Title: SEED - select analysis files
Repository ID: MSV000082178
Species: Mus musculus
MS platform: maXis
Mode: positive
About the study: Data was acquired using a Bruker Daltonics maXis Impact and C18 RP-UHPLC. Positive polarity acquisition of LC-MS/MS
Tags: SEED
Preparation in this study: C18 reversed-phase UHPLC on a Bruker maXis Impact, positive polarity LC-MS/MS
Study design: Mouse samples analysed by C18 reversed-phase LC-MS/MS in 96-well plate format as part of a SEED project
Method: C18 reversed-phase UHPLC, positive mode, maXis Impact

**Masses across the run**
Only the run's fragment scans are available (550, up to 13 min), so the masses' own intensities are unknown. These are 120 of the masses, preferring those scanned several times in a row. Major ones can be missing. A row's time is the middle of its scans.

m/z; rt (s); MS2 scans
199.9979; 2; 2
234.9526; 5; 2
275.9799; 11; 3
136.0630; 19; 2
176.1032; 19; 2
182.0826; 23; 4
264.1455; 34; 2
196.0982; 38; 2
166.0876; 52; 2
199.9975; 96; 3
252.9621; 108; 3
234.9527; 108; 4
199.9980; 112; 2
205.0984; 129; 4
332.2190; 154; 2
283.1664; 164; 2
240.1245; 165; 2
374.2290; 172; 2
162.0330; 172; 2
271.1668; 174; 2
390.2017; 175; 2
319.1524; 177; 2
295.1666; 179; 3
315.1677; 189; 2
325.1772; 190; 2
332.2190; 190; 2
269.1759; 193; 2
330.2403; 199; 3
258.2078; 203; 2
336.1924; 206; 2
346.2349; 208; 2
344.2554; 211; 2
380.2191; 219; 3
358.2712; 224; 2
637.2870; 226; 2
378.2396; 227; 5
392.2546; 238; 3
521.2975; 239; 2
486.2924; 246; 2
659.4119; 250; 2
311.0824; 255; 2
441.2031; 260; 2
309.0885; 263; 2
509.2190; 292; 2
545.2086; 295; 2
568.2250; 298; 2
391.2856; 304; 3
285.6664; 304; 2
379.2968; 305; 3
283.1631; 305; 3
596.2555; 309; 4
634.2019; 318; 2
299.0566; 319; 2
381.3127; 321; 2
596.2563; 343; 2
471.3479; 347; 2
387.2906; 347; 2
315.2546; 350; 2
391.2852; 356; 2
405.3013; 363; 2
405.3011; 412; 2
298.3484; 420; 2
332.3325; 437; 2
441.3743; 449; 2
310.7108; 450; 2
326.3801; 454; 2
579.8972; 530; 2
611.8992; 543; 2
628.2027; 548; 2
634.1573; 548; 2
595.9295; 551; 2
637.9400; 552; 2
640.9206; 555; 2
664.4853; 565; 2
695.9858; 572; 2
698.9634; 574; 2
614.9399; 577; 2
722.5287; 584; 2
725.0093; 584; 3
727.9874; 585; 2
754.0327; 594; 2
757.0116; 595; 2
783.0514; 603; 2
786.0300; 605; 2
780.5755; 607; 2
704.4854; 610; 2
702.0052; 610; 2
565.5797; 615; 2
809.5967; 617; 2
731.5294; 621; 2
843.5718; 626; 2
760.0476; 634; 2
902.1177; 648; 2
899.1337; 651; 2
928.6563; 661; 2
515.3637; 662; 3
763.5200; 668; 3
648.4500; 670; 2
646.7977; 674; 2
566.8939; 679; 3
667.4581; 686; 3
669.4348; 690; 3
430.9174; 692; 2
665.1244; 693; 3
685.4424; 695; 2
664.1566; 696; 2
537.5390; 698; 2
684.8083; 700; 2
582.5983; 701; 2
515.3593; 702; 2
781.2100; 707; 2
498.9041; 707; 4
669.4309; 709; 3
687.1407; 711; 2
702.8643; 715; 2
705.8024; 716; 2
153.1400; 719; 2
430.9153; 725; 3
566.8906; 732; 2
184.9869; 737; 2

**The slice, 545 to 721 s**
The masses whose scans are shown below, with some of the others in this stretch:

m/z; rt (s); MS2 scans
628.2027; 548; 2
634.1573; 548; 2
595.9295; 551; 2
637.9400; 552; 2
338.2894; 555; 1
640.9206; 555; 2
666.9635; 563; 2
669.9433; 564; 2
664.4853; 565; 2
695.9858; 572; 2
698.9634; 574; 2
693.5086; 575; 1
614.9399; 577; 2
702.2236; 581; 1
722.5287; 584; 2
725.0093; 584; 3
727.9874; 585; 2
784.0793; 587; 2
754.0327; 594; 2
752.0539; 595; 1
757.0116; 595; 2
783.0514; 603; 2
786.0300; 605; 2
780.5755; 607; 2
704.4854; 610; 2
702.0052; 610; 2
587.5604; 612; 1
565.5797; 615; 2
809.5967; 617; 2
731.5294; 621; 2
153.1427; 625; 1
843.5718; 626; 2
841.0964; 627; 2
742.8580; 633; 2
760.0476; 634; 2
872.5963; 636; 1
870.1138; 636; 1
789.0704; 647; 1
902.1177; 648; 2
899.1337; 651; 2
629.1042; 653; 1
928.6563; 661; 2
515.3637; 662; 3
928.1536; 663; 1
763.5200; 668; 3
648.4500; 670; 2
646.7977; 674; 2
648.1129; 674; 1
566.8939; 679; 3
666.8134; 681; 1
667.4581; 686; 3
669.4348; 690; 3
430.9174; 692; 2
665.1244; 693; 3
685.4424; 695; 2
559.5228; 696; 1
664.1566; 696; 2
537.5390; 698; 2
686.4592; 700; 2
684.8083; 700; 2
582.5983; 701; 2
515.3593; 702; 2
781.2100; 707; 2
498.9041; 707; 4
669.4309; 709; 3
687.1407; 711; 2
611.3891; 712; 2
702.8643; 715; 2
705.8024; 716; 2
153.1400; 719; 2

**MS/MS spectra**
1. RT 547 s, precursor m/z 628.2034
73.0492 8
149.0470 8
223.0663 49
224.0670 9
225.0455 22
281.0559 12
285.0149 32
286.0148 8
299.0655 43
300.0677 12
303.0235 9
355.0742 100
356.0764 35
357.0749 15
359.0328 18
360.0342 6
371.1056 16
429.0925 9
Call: Likely siloxane background ion. This scan alone may not settle the call.

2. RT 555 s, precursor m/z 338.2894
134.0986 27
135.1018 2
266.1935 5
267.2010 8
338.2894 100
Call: [M+H]+ of C24H35N; best candidate, uncertain: CC(C)(C)CC(C)(C)c1ccc(Nc2ccc(C(C)(C)C)cc2)cc1.
Possible structures for C24H35N [M+H]+ (probability):
CC(C)(C)CC(C)(C)c1ccc(Nc2ccc(C(C)(C)C)cc2)cc1 65%
none of these 35%
Fragment ions:
134.0986 C9H12N+
266.1935 C19H24N+
338.2894 C24H36N+ precursor

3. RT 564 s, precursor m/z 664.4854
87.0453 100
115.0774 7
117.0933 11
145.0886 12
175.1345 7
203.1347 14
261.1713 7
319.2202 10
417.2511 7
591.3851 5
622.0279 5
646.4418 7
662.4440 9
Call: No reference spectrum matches. Formula candidates: C35H70NO8S+, score 0.13. Low-mass fragments fit 117.0933 C6H13O2+, 115.0774 C6H11O2+, 87.0453 C4H7O2+.

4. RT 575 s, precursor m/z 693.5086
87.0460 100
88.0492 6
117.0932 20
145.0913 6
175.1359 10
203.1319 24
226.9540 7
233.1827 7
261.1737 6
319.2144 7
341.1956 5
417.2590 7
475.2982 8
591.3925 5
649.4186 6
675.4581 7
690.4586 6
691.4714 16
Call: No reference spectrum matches. Formula: undetermined. Low-mass fragments fit 117.0932 C6H13O2+, 87.0460 C4H7O2+.

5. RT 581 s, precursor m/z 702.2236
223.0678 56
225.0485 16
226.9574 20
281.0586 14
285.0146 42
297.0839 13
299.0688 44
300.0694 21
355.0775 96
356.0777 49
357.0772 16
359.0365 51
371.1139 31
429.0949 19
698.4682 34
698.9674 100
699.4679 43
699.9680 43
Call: Likely siloxane background ion. This scan alone may not settle the call.

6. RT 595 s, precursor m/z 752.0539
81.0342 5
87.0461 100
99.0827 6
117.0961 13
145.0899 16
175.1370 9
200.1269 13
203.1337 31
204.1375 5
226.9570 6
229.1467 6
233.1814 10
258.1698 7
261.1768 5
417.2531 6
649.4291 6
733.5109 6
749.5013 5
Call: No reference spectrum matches. Formula: undetermined. Low-mass fragments fit 99.0827 C6H11O+, 87.0461 C4H7O2+.

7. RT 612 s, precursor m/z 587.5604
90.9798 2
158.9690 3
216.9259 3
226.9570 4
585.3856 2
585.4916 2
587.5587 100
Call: Likely inorganic or metal-containing ion.

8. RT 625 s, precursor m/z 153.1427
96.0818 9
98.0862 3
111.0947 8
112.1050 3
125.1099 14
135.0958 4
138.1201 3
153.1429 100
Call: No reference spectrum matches. Formula: undetermined. Precursor loses C3H6 to 111.0947.

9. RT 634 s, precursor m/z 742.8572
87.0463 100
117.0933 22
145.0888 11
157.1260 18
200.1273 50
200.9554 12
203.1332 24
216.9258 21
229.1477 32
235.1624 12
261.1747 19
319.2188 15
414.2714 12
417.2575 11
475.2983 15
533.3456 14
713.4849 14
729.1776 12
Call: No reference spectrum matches. Formula: undetermined. Low-mass fragments fit 117.0933 C6H13O2+, 87.0463 C4H7O2+.

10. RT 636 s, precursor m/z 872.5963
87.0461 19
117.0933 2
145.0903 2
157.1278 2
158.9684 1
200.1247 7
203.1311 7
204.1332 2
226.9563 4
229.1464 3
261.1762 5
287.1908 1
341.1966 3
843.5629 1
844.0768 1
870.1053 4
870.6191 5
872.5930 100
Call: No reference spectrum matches. Formula: undetermined. Low-mass fragments fit 117.0933 C6H13O2+, 87.0461 C4H7O2+.

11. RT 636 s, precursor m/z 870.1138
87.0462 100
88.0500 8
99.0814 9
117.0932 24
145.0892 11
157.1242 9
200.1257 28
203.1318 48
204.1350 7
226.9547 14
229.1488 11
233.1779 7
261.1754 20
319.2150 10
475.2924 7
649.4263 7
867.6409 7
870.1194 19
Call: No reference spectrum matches. Formula: undetermined. Low-mass fragments fit 117.0932 C6H13O2+, 87.0462 C4H7O2+.

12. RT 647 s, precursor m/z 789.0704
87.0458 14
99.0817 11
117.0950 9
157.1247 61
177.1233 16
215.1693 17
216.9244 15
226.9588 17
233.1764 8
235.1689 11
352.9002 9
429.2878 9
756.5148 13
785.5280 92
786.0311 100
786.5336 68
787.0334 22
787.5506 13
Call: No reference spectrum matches. Formula: undetermined. Low-mass fragments fit 157.1247 C9H17O2+, 87.0458 C4H7O2+.

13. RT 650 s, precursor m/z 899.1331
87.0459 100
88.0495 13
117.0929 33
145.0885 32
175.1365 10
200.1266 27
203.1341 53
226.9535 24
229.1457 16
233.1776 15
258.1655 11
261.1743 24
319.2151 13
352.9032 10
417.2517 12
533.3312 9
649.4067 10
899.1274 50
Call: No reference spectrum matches. Formula: undetermined. Low-mass fragments fit 87.0459 C4H7O2+.

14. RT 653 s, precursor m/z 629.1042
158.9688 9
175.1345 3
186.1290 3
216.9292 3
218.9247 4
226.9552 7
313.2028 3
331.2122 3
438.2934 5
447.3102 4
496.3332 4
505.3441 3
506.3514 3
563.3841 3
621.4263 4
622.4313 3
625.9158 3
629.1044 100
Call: Likely inorganic or metal-containing ion. This scan alone may not settle the call.

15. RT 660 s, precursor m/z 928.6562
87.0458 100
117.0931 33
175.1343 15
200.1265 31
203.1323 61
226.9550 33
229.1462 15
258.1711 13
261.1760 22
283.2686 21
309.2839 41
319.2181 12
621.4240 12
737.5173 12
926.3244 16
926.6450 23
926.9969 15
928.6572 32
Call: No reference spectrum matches. Formula: undetermined. Low-mass fragments fit 117.0931 C6H13O2+, 87.0458 C4H7O2+.

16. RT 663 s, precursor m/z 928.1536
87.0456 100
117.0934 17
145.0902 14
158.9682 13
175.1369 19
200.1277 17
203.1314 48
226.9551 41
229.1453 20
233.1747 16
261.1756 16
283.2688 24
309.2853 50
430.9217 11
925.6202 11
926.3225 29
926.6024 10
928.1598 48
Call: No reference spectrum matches. Formula: undetermined. Low-mass fragments fit 117.0934 C6H13O2+, 87.0456 C4H7O2+.

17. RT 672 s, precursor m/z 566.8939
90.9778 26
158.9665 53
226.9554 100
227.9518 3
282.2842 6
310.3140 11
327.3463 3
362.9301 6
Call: Likely inorganic or metal-containing ion.

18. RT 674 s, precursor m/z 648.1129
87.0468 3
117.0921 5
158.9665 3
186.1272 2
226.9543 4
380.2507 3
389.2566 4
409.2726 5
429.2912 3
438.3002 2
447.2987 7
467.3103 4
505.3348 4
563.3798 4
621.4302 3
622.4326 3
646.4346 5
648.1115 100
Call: Likely inorganic or metal-containing ion. This scan alone may not settle the call.

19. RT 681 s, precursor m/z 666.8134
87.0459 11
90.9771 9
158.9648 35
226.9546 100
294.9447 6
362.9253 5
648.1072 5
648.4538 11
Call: Likely inorganic or metal-containing ion.

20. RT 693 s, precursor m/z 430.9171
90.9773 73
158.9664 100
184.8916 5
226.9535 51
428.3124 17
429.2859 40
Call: Likely salt cluster ion.

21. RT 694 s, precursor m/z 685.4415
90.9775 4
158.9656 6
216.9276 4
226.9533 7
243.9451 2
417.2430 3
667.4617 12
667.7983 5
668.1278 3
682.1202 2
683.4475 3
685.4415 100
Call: Composition C42H63NaO4P+; not identified further. Another ion of the same compound would help confirm this.

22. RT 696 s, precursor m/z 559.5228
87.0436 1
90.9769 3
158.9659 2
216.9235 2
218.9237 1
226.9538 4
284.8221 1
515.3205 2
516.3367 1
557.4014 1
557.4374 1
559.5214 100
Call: Composition C34H68N2NaO2+; not identified further. Another ion of the same compound would help confirm this.

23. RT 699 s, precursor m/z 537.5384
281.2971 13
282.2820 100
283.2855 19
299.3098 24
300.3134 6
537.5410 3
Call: Tentatively N-[2-(hexadecanoylamino)ethyl]hexadecanamide, CCCCCCCCCCCCCCCC(=O)NCCNC(=O)CCCCCCCCCCCCCCC or a related isomer (C34H68N2O2, [M+H]+). Class: Fatty Acyls.
Fragment ions:
281.2971 C18H37N2+
282.2820 C18H36NO+
299.3098 C18H39N2O+
537.5410 C34H69N2O2+ precursor

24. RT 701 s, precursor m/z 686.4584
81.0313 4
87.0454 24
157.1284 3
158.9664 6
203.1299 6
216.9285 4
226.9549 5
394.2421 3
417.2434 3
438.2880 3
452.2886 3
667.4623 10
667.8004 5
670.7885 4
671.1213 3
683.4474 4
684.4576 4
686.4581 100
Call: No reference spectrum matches. Formula: undetermined. Low-mass fragments fit 87.0454 C4H7O2+.

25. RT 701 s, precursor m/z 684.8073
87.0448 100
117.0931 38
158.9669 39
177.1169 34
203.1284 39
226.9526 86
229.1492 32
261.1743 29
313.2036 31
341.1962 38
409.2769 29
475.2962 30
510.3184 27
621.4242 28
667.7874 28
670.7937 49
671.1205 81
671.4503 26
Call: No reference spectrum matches. Formula: undetermined. Low-mass fragments fit 117.0931 C6H13O2+, 87.0448 C4H7O2+.

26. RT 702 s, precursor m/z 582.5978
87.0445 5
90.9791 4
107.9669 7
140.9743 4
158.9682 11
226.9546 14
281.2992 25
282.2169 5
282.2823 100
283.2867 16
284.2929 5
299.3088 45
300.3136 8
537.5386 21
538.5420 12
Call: Likely N-[2-(hexadecanoylamino)ethyl]octadecanamide, CCCCCCCCCCCCCCCCCC(=O)NCCNC(=O)CCCCCCCCCCCCCCC or a close isomer (C36H72N2O2, [M+NH4]+).
Fragment ions:
87.0445 C4H7O2+
281.2992 C18H37N2+
282.2823 C18H36NO+
299.3088 C18H39N2O+
537.5386 C34H69N2O2+

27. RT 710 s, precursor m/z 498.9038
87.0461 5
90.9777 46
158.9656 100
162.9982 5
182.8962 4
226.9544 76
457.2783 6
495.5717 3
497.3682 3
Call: Likely salt cluster ion.

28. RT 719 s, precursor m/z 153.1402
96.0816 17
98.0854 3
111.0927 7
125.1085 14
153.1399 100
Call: Composition C9H17N2+; not identified further. Class: Azepanes.
Fragment ions:
96.0816 C6H10N+
111.0927 C6H11N2+
125.1085 C7H13N2+
153.1399 C9H17N2+ precursor

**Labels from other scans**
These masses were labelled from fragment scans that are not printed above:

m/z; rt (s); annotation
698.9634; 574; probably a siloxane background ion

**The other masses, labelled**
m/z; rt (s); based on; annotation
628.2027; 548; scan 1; probably a siloxane background ion
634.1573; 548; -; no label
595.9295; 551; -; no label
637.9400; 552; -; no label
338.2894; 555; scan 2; tentatively CC(C)(C)CC(C)(C)c1ccc(Nc2ccc(C(C)(C)C)cc2)cc1, C24H35N [M+H]+, usually a lab contaminant
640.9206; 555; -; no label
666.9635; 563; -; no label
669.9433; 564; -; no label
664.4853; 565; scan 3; no label
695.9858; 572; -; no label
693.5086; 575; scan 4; no label
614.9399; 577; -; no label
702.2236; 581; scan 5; probably a siloxane background ion
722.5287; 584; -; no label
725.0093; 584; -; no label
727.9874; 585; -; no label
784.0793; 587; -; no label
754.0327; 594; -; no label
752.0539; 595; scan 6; no label
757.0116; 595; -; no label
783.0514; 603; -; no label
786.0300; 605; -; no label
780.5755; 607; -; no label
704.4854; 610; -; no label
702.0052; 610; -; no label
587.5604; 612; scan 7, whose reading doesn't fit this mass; no label
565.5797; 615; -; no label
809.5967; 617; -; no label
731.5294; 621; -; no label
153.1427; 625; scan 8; no label
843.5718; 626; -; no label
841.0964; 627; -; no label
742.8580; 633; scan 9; no label
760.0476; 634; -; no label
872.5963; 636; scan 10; no label
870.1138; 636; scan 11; no label
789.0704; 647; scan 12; no label
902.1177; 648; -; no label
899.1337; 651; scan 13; no label
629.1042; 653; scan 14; probably an inorganic or metal-containing ion
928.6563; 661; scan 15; no label
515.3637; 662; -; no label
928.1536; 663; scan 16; no label
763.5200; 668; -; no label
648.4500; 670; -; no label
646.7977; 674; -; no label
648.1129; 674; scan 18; probably an inorganic or metal-containing ion
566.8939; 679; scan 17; probably an inorganic or metal-containing ion
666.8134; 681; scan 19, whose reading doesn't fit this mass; no label
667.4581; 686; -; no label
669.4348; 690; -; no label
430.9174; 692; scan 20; probably a salt cluster ion
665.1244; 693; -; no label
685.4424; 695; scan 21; probably C42H63NaO4P+
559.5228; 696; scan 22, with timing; probably [M+Na]+ of the molecule that gives 537.5390 (tentatively N-[2-(hexadecanoylamino)ethyl]hexadecanamide or an isomer), usually a lab contaminant
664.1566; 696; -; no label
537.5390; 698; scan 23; tentatively N-[2-(hexadecanoylamino)ethyl]hexadecanamide or an isomer, C34H68N2O2 [M+H]+, usually a lab contaminant
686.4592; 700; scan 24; no label
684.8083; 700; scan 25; no label
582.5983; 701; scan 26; likely N-[2-(hexadecanoylamino)ethyl]octadecanamide or an isomer, C36H72N2O2 [M+NH4]+, usually a lab contaminant
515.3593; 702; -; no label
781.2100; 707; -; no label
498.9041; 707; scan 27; probably a salt cluster ion
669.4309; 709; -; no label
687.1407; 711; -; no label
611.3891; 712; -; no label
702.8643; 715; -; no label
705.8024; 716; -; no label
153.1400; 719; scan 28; C9H17N2+

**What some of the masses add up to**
- At 698 s, 2 masses probably come from one molecule, tentatively N-[2-(hexadecanoylamino)ethyl]hexadecanamide or an isomer (C34H68N2O2), usually a lab contaminant: 537.5390 [M+H]+ and 559.5228 [M+Na]+.